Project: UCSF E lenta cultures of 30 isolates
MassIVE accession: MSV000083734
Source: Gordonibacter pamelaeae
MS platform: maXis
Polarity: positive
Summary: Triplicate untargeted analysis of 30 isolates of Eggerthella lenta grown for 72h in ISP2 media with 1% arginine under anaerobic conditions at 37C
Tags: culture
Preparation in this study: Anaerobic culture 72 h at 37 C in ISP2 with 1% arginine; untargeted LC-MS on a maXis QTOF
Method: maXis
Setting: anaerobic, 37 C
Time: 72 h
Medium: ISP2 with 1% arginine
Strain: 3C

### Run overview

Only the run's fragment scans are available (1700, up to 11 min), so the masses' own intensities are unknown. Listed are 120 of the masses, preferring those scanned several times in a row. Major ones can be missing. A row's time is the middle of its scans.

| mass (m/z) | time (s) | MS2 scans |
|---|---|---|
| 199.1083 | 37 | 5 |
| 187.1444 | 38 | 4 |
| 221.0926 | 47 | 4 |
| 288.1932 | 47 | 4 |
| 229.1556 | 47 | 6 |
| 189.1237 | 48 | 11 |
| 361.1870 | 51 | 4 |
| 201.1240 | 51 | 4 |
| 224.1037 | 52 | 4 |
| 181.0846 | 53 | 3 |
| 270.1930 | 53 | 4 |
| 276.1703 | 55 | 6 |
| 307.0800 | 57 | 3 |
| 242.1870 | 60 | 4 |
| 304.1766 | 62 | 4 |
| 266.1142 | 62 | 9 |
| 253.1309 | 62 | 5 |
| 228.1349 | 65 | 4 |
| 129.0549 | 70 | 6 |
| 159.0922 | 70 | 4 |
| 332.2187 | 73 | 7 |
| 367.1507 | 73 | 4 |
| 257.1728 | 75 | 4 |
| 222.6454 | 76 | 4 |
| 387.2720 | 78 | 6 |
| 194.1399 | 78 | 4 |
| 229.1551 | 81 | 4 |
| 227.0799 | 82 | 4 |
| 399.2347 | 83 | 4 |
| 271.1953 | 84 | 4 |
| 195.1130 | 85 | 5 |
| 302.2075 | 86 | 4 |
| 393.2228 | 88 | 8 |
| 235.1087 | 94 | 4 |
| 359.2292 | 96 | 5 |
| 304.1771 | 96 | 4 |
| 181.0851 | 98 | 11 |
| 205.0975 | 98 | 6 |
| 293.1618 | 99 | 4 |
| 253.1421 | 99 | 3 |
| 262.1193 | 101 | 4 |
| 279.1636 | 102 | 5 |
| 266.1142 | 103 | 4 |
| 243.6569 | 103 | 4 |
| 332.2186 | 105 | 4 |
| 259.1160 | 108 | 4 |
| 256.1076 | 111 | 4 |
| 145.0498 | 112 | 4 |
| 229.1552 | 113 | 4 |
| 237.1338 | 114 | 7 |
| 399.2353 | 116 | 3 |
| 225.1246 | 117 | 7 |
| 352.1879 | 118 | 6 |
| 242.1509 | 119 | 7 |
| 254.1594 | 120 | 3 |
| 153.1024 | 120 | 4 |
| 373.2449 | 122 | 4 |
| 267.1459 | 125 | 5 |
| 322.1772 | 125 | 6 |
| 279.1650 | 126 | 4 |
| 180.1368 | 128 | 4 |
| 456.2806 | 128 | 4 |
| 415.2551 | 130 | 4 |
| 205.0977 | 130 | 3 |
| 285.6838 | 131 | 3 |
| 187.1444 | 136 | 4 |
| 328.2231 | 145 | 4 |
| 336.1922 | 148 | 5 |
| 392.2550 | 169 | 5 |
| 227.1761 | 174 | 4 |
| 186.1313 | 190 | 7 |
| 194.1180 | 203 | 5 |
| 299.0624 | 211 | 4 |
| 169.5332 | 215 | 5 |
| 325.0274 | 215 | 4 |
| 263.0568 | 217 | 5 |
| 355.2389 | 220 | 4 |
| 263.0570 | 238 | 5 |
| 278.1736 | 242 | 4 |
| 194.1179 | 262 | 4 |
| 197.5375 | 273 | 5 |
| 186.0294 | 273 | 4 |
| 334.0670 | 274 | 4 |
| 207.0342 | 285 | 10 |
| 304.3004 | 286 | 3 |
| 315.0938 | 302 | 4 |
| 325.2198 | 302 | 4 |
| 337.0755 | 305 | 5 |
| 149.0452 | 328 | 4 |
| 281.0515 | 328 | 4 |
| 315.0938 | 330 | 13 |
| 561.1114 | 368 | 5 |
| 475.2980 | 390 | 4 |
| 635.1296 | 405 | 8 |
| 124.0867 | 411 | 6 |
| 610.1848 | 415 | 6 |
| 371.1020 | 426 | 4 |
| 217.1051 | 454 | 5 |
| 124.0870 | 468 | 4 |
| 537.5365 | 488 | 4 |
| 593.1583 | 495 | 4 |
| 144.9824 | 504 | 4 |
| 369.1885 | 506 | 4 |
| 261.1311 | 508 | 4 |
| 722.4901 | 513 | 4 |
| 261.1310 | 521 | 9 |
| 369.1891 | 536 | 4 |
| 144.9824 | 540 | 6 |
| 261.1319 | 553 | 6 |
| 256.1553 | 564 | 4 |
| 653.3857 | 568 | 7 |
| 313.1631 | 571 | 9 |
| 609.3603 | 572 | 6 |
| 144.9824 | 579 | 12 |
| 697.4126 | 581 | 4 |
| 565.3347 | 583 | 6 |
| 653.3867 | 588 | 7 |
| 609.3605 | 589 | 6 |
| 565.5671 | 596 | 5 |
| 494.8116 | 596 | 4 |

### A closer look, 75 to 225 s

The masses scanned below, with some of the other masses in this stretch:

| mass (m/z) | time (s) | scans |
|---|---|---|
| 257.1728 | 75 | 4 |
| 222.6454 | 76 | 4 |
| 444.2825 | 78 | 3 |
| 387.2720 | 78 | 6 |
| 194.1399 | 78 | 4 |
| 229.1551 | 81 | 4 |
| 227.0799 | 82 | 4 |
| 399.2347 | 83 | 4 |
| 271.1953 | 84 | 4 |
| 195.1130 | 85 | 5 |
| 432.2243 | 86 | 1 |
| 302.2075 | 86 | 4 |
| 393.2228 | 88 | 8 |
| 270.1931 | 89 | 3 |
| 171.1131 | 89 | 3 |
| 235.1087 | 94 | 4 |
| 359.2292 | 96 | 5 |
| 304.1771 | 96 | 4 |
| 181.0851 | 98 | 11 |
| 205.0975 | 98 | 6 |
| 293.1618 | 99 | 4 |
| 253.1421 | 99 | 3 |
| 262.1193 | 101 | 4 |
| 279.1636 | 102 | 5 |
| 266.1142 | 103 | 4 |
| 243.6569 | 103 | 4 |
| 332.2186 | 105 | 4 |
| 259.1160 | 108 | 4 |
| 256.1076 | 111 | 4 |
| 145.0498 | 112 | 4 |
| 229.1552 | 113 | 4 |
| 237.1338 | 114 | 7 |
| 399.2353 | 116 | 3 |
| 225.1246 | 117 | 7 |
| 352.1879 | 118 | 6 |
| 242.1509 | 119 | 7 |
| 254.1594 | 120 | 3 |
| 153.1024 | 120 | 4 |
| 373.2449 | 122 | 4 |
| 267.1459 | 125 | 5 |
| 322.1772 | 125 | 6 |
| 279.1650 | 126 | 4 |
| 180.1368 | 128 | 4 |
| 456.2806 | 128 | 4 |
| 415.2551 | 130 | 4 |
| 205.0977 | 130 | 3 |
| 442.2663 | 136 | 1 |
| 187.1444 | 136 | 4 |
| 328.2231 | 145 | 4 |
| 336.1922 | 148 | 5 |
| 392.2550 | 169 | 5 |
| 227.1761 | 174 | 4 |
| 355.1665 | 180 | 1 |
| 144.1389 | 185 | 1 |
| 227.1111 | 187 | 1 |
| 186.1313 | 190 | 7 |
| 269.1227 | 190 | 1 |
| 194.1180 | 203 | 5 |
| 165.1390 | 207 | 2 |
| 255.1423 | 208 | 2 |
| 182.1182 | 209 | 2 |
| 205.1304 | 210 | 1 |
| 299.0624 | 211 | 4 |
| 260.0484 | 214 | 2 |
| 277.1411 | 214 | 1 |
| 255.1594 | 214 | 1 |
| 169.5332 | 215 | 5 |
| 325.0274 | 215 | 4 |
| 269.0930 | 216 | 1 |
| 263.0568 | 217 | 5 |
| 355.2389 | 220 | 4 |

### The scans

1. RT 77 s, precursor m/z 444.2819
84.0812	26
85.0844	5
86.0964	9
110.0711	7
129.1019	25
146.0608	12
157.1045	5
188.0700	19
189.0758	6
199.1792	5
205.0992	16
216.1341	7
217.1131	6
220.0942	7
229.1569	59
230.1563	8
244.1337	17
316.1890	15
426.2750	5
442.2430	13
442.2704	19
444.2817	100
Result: Likely formula C20H37N5O6 ([M+H]+, ion C20H38N5O6+).
Fragment ions:
  84.0812 C5H10N+
  86.0964 C5H12N+
  110.0711 C5H8N3+
  129.1019 C6H13N2O+
  146.0608 C9H8NO+
  216.1341 C9H18N3O3+
  220.0942 C7H14N3O5+
  229.1569 C14H19N3+•
  244.1337 C15H18NO2+
  444.2817 C20H38N5O6+ (precursor)

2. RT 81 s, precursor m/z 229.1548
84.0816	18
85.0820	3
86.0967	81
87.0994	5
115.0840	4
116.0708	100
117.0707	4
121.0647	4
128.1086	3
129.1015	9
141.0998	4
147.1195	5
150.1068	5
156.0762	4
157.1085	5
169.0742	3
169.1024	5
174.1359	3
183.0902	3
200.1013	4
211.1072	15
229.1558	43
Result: Likely formula C11H20N2O3 ([M+H]+, ion C11H21N2O3+).
Fragment ions:
  84.0816 C5H10N+ (C6H11NO3 lost)
  86.0967 C5H12N+ (C6H9NO3 lost)
  116.0708 C5H10NO2+ (C6H11NO lost)
  129.1015 C6H13N2O+ (C5H8O2 lost)
  229.1558 C11H21N2O3+ (precursor)
Structure candidates for C11H20N2O3 [M+H]+, most likely first:
  H-Ile-Pro-OH, CCC(C)C(N)C(=O)N1CCCC1C(=O)O (17%)
  Leucylproline, CC(C)CC(N)C(=O)N1CCCC1C(=O)O (14%)
  other (69%)

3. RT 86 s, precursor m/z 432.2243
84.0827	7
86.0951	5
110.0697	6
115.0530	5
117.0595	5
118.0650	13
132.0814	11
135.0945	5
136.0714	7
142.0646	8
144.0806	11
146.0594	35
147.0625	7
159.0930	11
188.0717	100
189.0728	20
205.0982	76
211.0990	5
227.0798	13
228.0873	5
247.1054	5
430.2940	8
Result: [M+H]+ of C21H29N5O5; a weak lead is CC(C)CC(NC(=O)C(N)CC(N)=O)C(=O)NC(Cc1c[nH]c2ccccc12)C(=O)O or something close to it. Class: Polypeptides.
Fragment ions:
  118.0650 C8H8N+
  132.0814 C9H10N+
  136.0714 C3H10N3O3+
  142.0646 C10H8N+
  144.0806 C10H10N+
  146.0594 C9H8NO+
  159.0930 C10H11N2+
  188.0717 C11H10NO2+
  205.0982 C11H13N2O2+
  211.0990 C12H11N4+
  247.1054 C8H15N4O5+ (C13H15N lost)
Structure candidates for C21H29N5O5 [M+H]+, most likely first:
  CC(C)CC(NC(=O)C(N)CC(N)=O)C(=O)NC(Cc1c[nH]c2ccccc12)C(=O)O (22%)
  CCC(C)C(NC(=O)C(N)CC(N)=O)C(=O)NC(Cc1c[nH]c2ccccc12)C(=O)O (7%)
  other (71%)

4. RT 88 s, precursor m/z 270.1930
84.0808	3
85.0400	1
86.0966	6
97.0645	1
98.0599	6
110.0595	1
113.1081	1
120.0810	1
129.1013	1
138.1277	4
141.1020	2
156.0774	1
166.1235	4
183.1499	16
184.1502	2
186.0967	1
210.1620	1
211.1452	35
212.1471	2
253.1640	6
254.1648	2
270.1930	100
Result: Likely formula C12H23N5O2 ([M+H]+, ion C12H24N5O2+). Class: Carboxylic acids and derivatives.
Fragment ions:
  84.0808 C5H10N+ (C7H14N4O2 lost)
  86.0966 C5H12N+ (C7H12N4O2 lost)
  98.0599 C5H8NO+ (C7H16N4O lost)
  138.1277 C9H16N+ (C3H8N4O2 lost)
  141.1020 C7H13N2O+ (C5H11N3O lost)
  166.1235 C10H16NO+ (C2H8N4O lost)
  183.1499 C10H19N2O+ (C2H5N3O lost)
  211.1452 C11H19N2O2+ (CH5N3 lost)
  270.1930 C12H24N5O2+ (precursor)
Structure candidates for C12H23N5O2 [M+H]+, most likely first:
  cyclo(L-Leu-Arg), CC(C)CC1NC(=O)C(CCCNC(=N)N)NC1=O (44%)
  CCC(C)C1NC(=O)C(CCCNC(=N)N)NC1=O (in silico) (7%)
  other (49%)

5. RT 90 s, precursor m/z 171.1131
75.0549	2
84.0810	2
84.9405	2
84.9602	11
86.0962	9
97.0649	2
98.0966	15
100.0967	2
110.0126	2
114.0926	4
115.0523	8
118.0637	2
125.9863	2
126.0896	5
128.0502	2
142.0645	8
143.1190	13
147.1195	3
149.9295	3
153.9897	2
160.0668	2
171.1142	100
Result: Likely formula C8H14N2O2 ([M+H]+, ion C8H15N2O2+).

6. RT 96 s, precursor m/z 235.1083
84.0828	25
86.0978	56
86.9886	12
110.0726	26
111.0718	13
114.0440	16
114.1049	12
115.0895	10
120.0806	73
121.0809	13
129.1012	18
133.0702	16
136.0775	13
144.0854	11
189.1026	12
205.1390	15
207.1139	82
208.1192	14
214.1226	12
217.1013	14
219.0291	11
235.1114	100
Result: Mass differences fit CO to 207.1139, CH2O2 to 189.1026. Fragments with one fitting formula: 120.0806 C8H10N+. Often a marker: 120.0806 (phenylalanine immonium); isomers are possible.

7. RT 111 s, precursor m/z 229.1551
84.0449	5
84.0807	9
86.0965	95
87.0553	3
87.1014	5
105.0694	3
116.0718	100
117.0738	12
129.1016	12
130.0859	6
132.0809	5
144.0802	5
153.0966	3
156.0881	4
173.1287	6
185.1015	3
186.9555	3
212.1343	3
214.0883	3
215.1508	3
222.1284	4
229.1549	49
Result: Likely formula C11H20N2O3 ([M+H]+, ion C11H21N2O3+). Class: Carboxylic acids and derivatives.
Fragment ions:
  84.0449 C4H6NO+ (C7H15NO2 lost)
  84.0807 C5H10N+ (C6H11NO3 lost)
  86.0965 C5H12N+ (C6H9NO3 lost)
  116.0718 C5H10NO2+ (C6H11NO lost)
  129.1016 C6H13N2O+ (C5H8O2 lost)
  130.0859 C6H12NO2+ (C5H9NO lost)
  132.0809 C9H10N+
  144.0802 C10H10N+
  173.1287 C8H17N2O2+ (C3H4O lost)
  229.1549 C11H21N2O3+ (precursor)
Structure candidates for C11H20N2O3 [M+H]+, most likely first:
  H-Ile-Pro-OH, CCC(C)C(N)C(=O)N1CCCC1C(=O)O (18%)
  Leucylproline, CC(C)CC(N)C(=O)N1CCCC1C(=O)O (14%)
  other (68%)

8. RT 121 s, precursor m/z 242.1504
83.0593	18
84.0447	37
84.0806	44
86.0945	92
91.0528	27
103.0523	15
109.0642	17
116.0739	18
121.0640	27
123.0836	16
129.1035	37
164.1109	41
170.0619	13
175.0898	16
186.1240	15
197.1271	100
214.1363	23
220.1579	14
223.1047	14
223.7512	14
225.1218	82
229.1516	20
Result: Ion formula C11H20N3O3+; adduct and structure open. A better scan would help confirm this.

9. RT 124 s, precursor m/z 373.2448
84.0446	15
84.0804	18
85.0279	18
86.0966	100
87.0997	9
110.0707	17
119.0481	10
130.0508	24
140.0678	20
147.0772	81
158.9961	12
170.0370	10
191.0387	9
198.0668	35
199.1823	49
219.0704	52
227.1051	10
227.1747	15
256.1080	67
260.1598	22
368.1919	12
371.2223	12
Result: Likely formula C17H32N4O5 ([M+H]+, ion C17H33N4O5+).
Fragment ions:
  84.0446 C4H6NO+
  84.0804 C5H10N+
  85.0279 C4H5O2+
  86.0966 C5H12N+
  110.0707 C5H8N3+
  119.0481 C6H5N3+•
  130.0508 C5H8NO3+
  147.0772 C5H11N2O3+
  198.0668 C11H8N3O+
  227.1747 C12H23N2O2+ (C5H10N2O3 lost)
  260.1598 C11H22N3O4+ (C6H11NO lost)

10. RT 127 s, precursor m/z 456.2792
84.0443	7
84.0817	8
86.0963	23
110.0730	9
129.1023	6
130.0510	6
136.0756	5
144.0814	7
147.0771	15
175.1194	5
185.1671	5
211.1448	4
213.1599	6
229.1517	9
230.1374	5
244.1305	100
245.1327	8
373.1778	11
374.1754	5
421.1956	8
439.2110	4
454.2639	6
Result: Likely formula C21H37N5O6 ([M+H]+, ion C21H38N5O6+).
Fragment ions:
  84.0443 C4H6NO+
  84.0817 C5H10N+
  86.0963 C5H12N+
  129.1023 C6H13N2O+
  130.0510 C5H8NO3+
  136.0756 C8H10NO+
  144.0814 C10H10N+
  147.0771 C5H11N2O3+
  175.1194 C6H15N4O2+
  213.1599 C11H21N2O2+
  244.1305 C10H18N3O4+

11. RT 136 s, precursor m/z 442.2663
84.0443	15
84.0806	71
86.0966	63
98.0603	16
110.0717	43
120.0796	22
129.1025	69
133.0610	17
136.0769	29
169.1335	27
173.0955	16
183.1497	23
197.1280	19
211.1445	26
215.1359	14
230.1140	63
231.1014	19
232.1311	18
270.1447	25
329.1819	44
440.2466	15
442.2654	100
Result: Likely formula C20H35N5O6 ([M+H]+, ion C20H36N5O6+).
Fragment ions:
  84.0443 C4H6NO+
  84.0806 C5H10N+
  86.0966 C5H12N+
  98.0603 C5H8NO+
  110.0717 C5H8N3+
  129.1025 C6H13N2O+
  133.0610 C4H9N2O3+
  136.0769 C8H10NO+
  169.1335 C9H17N2O+
  173.0955 C12H13O+
  183.1497 C10H19N2O+
  197.1280 C10H17N2O2+
  211.1445 C11H19N2O2+
  230.1140 C9H16N3O4+
  231.1014 C14H15O3+
  270.1447 C12H20N3O4+ (C8H16N2O2 lost)
  329.1819 C14H25N4O5+ (C6H11NO lost)
  442.2654 C20H36N5O6+ (precursor)

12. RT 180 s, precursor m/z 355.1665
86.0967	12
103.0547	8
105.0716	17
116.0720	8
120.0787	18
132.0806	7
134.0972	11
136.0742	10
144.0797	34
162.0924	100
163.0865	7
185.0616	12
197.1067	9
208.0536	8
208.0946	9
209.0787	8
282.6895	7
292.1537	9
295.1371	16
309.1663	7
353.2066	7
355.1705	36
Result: Likely formula C20H22N2O4 ([M+H]+, ion C20H23N2O4+).
Fragment ions:
  86.0967 C5H12N+
  103.0547 C8H7+
  132.0806 C9H10N+
  134.0972 C9H12N+
  162.0924 C10H12NO+ (C10H11NO3 lost)
  163.0865 C9H11N2O+ (C11H12O3 lost)
  197.1067 C13H13N2+ (C7H10O4 lost)
Structure candidates for C20H22N2O4 [M+H]+, most likely first:
  CC(=O)NC(Cc1ccccc1)C(=O)NC(Cc1ccccc1)C(=O)O (17%)
  other (83%)

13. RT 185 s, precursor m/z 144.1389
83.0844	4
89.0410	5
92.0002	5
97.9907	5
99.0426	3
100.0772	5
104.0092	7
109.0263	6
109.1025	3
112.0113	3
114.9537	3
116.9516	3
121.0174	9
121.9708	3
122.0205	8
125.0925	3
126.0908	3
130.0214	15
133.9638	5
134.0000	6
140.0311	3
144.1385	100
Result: Tentative composition C8H18NO+.

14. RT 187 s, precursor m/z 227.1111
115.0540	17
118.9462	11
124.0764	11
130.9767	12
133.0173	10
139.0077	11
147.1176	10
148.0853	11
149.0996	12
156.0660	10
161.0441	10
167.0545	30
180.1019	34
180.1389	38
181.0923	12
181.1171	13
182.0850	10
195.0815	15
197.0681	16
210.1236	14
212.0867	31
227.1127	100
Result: Fragments with one fitting formula: 147.1176 C11H15+.

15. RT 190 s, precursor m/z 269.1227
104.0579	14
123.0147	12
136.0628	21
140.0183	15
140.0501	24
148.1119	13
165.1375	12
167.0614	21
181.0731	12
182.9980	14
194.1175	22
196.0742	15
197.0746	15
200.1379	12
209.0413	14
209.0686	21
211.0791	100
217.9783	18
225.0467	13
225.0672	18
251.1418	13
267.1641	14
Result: Not annotated.

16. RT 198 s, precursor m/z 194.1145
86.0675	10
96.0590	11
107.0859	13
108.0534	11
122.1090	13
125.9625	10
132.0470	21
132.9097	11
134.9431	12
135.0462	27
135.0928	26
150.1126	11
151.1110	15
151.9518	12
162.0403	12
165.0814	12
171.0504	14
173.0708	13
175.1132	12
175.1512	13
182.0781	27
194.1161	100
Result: Fragments with one fitting formula: 150.1126 C6H16NO3+.

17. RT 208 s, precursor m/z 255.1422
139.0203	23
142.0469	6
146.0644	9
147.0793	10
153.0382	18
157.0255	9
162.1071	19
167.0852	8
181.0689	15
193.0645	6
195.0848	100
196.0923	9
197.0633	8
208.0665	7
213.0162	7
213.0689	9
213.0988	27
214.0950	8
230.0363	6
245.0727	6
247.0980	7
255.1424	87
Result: Ranked ion formulas (unconfirmed): C14H23O2S+, score 0.12.

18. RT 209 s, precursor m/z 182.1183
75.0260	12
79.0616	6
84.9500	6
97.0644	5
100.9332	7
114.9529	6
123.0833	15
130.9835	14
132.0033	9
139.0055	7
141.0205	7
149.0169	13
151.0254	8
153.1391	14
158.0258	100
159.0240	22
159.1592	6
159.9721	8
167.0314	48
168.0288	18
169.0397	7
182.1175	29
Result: Tentative composition C10H16NO2+. A better scan would help confirm this. Some main peaks are unassigned, so the spectrum may be mixed.

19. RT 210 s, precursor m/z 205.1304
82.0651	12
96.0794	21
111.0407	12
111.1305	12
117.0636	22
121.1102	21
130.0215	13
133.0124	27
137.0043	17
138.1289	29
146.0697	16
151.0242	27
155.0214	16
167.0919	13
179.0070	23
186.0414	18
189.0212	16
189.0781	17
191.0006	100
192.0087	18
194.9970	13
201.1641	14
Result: Fragments with one fitting formula: 138.1289 C9H16N+, 82.0651 C5H8N+.

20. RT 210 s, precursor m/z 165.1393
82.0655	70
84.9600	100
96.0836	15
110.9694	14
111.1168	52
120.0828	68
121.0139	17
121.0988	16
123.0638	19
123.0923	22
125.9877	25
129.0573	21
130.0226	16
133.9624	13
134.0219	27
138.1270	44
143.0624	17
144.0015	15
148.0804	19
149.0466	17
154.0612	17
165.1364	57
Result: Mass differences fit C3H6 to 123.0923. Fragments with one fitting formula: 123.0923 C7H11N2+, 111.1168 C8H15+, 82.0655 C5H8N+.

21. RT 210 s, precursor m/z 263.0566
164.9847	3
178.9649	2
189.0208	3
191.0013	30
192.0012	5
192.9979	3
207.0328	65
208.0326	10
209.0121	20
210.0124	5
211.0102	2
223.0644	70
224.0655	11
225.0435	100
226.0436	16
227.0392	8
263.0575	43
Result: Likely siloxane background ion.

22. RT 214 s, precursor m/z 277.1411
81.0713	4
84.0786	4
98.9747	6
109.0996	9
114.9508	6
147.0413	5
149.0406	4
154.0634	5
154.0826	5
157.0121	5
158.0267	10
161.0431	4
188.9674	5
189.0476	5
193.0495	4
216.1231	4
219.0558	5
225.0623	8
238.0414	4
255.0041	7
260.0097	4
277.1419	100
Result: Tentative composition C14H22NaO4+. Another ion of the same compound would help confirm this.

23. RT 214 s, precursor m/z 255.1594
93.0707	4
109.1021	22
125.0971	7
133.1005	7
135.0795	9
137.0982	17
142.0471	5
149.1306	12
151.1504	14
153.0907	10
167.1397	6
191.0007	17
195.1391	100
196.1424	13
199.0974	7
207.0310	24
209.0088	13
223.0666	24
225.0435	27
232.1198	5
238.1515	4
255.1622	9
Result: Tentative composition C14H23O4+. Some main peaks are unassigned, so the spectrum may be mixed.

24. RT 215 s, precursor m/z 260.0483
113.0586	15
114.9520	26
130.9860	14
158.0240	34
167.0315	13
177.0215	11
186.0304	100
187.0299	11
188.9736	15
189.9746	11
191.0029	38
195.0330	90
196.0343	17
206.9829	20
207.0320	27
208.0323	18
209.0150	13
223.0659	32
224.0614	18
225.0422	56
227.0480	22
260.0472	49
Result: Likely metal adduct ion.

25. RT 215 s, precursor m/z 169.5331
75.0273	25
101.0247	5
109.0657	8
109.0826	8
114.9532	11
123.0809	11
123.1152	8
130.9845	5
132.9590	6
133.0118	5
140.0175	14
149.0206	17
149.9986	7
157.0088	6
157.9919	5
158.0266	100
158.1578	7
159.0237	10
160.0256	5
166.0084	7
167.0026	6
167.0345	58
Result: No annotation.

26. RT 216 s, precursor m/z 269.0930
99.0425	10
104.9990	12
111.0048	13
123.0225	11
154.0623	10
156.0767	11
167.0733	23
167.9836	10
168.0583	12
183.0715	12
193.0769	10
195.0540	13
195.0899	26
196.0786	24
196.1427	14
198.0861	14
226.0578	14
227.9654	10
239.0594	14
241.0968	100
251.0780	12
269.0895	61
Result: Ranked ion formulas (unconfirmed): C15H13N2O3+, score 0.93. The first would be C15H12N2O3 as [M+H]+. If C15H13N2O3+: peaks explained: 241.0968 C14H13N2O2+, 193.0769 C13H9N2+. Mass differences fit CO to 241.0968.

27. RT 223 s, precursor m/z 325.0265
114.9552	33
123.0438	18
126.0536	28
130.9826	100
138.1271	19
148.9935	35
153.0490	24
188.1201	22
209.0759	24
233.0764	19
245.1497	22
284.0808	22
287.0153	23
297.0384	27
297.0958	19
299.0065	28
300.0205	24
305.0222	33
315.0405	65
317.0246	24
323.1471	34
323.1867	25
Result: Mass differences fit C6H8O6 to 148.9935.

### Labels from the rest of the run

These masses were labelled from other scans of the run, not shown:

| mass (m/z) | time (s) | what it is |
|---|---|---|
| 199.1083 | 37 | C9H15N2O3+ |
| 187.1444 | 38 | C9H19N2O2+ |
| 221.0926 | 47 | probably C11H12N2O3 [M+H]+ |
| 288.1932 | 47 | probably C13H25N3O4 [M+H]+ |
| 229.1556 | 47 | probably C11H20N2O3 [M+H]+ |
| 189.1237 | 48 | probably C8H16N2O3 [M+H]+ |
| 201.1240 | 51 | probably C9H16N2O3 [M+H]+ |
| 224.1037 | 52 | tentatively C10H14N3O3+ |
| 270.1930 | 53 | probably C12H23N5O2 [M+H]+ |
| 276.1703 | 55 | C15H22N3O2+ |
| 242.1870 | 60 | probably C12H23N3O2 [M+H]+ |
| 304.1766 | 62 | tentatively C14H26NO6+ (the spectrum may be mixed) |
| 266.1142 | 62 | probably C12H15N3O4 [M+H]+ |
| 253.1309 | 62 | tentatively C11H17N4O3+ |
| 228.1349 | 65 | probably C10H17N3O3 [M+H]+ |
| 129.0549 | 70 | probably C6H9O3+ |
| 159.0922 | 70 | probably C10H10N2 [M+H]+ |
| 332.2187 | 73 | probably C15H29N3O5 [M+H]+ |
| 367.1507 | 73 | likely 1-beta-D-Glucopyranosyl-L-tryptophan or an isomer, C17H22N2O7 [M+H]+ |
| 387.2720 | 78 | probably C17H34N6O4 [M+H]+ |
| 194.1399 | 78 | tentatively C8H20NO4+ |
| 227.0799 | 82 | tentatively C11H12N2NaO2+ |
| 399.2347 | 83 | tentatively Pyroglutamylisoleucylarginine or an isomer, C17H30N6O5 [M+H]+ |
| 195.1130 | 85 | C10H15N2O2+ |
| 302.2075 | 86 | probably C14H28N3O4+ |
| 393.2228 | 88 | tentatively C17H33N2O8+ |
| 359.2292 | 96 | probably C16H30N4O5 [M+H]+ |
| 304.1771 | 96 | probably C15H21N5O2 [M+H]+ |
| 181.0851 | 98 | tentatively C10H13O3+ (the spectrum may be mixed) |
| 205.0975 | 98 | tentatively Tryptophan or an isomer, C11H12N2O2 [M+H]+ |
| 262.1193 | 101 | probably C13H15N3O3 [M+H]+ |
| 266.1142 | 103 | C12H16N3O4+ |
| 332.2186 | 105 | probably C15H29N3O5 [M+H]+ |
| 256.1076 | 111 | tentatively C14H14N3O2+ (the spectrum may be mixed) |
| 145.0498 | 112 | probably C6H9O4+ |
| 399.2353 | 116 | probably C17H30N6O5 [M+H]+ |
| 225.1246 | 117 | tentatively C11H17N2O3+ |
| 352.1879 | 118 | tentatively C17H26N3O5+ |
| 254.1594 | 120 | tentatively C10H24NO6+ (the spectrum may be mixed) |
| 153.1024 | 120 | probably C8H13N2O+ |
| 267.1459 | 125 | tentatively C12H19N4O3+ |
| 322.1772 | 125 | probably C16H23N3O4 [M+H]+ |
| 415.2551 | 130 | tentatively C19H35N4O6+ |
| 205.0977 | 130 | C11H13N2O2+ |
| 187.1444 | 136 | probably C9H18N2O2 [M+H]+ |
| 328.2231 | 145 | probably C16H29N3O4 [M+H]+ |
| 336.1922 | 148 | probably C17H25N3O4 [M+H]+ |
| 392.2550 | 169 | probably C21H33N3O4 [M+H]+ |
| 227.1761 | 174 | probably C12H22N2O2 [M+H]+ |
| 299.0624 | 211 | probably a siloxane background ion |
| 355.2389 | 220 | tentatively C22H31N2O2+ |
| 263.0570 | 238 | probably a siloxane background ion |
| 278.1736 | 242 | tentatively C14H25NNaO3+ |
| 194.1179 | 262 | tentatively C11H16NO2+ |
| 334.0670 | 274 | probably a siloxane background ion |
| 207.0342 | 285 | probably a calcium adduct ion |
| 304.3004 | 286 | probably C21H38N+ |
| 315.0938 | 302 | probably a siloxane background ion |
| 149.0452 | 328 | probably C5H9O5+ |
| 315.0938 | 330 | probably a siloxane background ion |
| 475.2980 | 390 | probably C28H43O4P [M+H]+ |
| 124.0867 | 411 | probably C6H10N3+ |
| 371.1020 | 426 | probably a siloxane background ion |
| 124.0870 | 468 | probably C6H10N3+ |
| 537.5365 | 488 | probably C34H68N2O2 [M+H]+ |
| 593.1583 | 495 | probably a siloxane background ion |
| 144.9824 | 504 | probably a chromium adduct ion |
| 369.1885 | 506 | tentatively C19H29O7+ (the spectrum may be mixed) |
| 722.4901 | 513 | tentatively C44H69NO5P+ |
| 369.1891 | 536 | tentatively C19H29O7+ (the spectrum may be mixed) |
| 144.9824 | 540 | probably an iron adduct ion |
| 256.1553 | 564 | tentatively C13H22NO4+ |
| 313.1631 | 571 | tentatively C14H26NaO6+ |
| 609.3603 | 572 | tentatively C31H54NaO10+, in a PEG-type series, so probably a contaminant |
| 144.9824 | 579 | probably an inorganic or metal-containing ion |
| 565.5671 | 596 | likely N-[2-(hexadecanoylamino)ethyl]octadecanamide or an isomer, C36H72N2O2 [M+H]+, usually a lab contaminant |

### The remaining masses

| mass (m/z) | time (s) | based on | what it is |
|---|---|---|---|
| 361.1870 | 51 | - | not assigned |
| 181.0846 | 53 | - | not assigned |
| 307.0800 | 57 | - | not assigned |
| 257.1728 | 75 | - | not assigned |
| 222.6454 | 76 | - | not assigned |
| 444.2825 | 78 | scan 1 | probably C20H37N5O6 [M+H]+ |
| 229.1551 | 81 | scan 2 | probably C11H20N2O3 [M+H]+ |
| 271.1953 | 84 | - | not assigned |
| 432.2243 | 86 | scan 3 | tentatively CC(C)CC(NC(=O)C(N)CC(N)=O)C(=O)NC(Cc1c[nH]c2ccccc12)C(=O)O or an isomer, C21H29N5O5 [M+H]+ |
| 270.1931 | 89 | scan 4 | probably C12H23N5O2 [M+H]+ |
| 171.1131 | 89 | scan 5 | probably C8H14N2O2 [M+H]+ |
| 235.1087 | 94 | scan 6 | not assigned |
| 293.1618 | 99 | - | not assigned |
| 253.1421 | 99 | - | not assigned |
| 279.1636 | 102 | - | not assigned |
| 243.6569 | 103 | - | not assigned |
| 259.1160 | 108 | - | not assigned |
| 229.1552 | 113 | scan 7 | probably C11H20N2O3 [M+H]+ |
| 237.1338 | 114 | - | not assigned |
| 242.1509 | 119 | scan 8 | probably C11H20N3O3+ |
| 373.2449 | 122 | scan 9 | probably C17H32N4O5 [M+H]+ |
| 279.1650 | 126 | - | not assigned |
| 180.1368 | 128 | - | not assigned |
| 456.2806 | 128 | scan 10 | probably C21H37N5O6 [M+H]+ |
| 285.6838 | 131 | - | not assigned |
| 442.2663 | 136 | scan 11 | probably C20H35N5O6 [M+H]+ |
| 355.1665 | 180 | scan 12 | probably C20H22N2O4 [M+H]+ |
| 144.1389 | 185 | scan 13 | tentatively C8H18NO+ |
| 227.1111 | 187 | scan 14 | not assigned |
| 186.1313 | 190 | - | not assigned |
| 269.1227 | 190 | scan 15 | not assigned |
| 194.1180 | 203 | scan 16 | not assigned |
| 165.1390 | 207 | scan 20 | not assigned |
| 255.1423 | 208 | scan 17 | not assigned |
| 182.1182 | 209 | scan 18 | tentatively C10H16NO2+ (the spectrum may be mixed) |
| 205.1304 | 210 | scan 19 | not assigned |
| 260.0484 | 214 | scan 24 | probably a metal adduct ion |
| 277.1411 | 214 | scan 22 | tentatively C14H22NaO4+ |
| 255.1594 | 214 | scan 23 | tentatively C14H23O4+ (the spectrum may be mixed) |
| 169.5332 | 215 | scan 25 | not assigned |
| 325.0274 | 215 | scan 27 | not assigned |
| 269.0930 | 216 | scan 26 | not assigned |
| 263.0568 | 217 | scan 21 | probably a siloxane background ion |
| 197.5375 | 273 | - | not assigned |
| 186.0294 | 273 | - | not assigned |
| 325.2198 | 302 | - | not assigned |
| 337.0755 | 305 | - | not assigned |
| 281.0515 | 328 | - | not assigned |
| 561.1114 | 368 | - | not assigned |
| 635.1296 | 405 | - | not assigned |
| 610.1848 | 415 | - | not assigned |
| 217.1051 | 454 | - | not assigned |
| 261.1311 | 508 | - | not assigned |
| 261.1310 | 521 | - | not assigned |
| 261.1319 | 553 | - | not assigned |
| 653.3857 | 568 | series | likely a PEG-type polymer or detergent, in a series 44.026 Da apart in neutral mass |
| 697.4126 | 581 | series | likely a PEG-type polymer or detergent, in a series 44.026 Da apart in neutral mass |
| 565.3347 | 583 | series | likely a PEG-type polymer or detergent, in a series 44.026 Da apart in neutral mass |
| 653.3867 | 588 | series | likely a PEG-type polymer or detergent, in a series 44.026 Da apart in neutral mass |
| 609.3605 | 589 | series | likely a PEG-type polymer or detergent, in a series 44.026 Da apart in neutral mass |
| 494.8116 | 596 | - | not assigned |